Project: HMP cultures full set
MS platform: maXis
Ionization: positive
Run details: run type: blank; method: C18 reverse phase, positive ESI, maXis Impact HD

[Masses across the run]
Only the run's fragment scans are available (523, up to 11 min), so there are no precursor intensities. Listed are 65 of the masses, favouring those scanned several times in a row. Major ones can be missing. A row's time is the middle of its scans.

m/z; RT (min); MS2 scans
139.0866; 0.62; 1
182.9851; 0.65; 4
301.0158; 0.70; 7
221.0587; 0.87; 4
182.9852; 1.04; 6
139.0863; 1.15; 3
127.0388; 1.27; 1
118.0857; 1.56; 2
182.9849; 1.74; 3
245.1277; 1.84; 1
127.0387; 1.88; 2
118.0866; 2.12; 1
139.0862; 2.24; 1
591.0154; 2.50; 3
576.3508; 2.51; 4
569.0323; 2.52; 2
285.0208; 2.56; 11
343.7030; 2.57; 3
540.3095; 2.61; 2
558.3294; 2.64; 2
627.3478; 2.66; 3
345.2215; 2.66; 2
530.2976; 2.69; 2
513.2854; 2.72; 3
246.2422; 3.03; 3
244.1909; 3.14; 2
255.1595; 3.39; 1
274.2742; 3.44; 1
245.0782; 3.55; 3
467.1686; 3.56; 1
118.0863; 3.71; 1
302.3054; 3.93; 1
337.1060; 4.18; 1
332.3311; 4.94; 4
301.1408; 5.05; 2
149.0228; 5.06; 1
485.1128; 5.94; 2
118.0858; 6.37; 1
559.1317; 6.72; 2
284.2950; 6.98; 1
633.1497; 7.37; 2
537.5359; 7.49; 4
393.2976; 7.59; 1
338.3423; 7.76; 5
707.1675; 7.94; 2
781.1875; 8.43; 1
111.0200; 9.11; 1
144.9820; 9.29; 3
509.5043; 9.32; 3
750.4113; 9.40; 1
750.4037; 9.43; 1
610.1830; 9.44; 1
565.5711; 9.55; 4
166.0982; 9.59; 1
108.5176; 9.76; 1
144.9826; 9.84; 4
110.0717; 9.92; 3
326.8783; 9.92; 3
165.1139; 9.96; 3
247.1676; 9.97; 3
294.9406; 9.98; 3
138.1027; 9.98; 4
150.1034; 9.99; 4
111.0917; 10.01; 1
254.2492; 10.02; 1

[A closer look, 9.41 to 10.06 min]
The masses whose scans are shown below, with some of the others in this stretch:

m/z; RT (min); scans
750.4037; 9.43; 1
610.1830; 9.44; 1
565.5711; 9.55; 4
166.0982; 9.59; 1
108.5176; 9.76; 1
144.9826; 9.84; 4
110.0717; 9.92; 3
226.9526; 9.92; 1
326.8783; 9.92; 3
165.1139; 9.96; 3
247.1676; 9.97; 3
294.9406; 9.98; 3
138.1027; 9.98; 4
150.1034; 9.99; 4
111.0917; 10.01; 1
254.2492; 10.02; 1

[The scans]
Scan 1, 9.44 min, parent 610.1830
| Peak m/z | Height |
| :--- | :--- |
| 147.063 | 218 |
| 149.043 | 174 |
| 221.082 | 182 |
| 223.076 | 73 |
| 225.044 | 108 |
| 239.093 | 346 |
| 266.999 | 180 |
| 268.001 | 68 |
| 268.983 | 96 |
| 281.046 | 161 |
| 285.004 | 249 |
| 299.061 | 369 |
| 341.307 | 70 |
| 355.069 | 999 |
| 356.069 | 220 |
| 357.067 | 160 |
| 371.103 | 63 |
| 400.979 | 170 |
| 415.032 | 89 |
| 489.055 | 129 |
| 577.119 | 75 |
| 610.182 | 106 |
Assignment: Reads as siloxane background ion. This scan alone may not settle the call.

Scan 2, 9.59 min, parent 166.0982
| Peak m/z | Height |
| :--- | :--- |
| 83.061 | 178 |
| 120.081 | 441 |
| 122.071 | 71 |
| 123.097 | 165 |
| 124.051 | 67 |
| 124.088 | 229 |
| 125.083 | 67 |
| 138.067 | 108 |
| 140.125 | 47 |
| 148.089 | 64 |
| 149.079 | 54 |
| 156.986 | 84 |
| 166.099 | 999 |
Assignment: Formula candidates: C8H12N3O+, score 0.70. Top candidate: [M+H]+ of C8H11N3O. If C8H12N3O+: assigned product ions: 138.067 C6H8N3O+, 124.051 C5H6N3O+, 122.071 C6H8N3+, 83.061 C4H7N2+. Losses from the precursor: C2H4 to 138.067, C2H2O to 124.088, C3H6 to 124.051.

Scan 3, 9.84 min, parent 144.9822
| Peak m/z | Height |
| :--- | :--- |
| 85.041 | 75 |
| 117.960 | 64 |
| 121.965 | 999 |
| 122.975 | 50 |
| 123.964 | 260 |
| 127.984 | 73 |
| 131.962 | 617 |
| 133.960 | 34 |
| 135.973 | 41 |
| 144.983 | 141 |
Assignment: Reads as inorganic or metal-containing ion.

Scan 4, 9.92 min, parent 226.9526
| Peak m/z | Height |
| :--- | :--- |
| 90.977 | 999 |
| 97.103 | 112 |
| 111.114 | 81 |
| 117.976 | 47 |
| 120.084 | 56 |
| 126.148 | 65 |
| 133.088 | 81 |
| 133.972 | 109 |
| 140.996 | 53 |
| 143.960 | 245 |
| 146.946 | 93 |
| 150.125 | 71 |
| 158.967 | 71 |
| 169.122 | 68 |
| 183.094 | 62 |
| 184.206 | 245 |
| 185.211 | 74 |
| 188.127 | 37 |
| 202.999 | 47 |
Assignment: Reads as salt cluster ion. This scan alone may not settle the call.

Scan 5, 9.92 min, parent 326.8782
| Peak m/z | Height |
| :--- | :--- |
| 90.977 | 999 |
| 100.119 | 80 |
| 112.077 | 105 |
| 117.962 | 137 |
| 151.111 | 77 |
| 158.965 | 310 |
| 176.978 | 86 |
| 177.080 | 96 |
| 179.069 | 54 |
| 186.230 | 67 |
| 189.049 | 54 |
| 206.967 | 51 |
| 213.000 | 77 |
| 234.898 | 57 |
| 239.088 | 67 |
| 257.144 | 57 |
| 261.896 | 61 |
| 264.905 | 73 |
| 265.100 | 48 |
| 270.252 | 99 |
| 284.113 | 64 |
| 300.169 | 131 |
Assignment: Reads as salt cluster ion (C2H4O4Cl2F3Na3K+). This scan alone may not settle the call.

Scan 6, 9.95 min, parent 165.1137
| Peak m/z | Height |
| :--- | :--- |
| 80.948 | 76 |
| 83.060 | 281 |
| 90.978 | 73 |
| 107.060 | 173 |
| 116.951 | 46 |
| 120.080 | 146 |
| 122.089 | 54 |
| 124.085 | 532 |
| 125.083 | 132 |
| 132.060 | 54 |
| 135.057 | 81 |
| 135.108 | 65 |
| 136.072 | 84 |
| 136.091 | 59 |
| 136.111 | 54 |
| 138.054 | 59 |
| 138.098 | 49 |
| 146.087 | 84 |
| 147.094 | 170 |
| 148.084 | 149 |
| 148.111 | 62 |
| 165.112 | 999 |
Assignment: Ion formula probably C8H13N4+.

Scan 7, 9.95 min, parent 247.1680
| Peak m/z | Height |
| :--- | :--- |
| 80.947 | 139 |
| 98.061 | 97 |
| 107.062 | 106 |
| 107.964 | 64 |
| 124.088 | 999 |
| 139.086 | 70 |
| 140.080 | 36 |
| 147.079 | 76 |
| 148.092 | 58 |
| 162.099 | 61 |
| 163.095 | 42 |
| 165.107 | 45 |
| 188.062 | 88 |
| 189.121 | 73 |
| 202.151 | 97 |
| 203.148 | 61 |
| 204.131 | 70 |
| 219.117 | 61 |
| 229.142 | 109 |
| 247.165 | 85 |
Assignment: Ion formula probably C12H19N6+. This scan alone may not settle the call.

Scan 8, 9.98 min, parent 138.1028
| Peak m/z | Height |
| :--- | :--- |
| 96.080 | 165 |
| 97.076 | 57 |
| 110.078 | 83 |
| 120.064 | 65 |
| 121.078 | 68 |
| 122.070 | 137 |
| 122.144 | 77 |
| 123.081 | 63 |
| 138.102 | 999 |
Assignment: Composition C7H12N3+; not identified further.

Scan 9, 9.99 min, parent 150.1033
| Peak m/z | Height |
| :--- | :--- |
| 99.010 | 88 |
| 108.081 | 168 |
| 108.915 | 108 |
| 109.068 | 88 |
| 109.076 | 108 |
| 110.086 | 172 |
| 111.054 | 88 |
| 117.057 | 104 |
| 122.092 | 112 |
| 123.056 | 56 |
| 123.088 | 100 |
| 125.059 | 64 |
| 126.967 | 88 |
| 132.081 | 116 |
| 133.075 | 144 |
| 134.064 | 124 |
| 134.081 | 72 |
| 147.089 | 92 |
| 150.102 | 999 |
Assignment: Ion formula probably C8H12N3+. This scan alone may not settle the call.

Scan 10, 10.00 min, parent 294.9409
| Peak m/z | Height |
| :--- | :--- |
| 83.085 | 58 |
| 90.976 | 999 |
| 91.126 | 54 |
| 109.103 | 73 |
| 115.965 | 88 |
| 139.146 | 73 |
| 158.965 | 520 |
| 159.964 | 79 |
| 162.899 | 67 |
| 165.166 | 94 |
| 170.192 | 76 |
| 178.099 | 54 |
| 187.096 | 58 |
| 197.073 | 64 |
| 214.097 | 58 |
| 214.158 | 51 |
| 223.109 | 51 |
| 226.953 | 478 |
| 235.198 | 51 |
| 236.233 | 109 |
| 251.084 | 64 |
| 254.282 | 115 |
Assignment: Reads as salt cluster ion.

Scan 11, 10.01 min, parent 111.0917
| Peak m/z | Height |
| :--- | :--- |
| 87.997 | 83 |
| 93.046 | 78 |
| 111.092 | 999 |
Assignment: Ion formula probably C6H11N2+. This scan alone may not settle the call.

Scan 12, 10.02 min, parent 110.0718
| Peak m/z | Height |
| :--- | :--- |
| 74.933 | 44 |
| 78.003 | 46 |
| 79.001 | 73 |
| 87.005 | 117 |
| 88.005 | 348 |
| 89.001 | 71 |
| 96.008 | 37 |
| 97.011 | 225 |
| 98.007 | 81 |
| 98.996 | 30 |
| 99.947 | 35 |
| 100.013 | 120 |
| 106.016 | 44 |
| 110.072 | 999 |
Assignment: Composition C5H8N3+; not identified further. This scan alone may not settle the call.

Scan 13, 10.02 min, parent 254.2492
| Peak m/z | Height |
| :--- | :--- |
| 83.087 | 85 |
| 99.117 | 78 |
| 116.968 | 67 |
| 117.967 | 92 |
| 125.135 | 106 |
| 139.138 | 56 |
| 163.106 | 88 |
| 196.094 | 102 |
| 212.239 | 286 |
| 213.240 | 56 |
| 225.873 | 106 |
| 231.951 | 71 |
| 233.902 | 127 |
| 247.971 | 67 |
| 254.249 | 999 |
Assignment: Losses from the precursor: C2H2O to 212.239. By mass alone: 99.117 C7H15+.

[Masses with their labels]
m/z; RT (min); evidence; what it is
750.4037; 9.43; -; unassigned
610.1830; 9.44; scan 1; probably a siloxane background ion
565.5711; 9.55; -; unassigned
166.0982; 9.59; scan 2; unassigned
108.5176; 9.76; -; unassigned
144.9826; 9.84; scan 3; probably an inorganic or metal-containing ion
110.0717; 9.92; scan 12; probably C5H8N3+
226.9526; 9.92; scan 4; probably a salt cluster ion
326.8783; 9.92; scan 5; probably a salt cluster ion
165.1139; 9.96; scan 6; tentatively C8H13N4+
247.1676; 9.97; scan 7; tentatively C12H19N6+
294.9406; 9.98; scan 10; probably a salt cluster ion
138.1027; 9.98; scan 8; probably C7H12N3+
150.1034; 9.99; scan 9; tentatively C8H12N3+
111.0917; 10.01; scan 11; tentatively C6H11N2+
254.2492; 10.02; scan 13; unassigned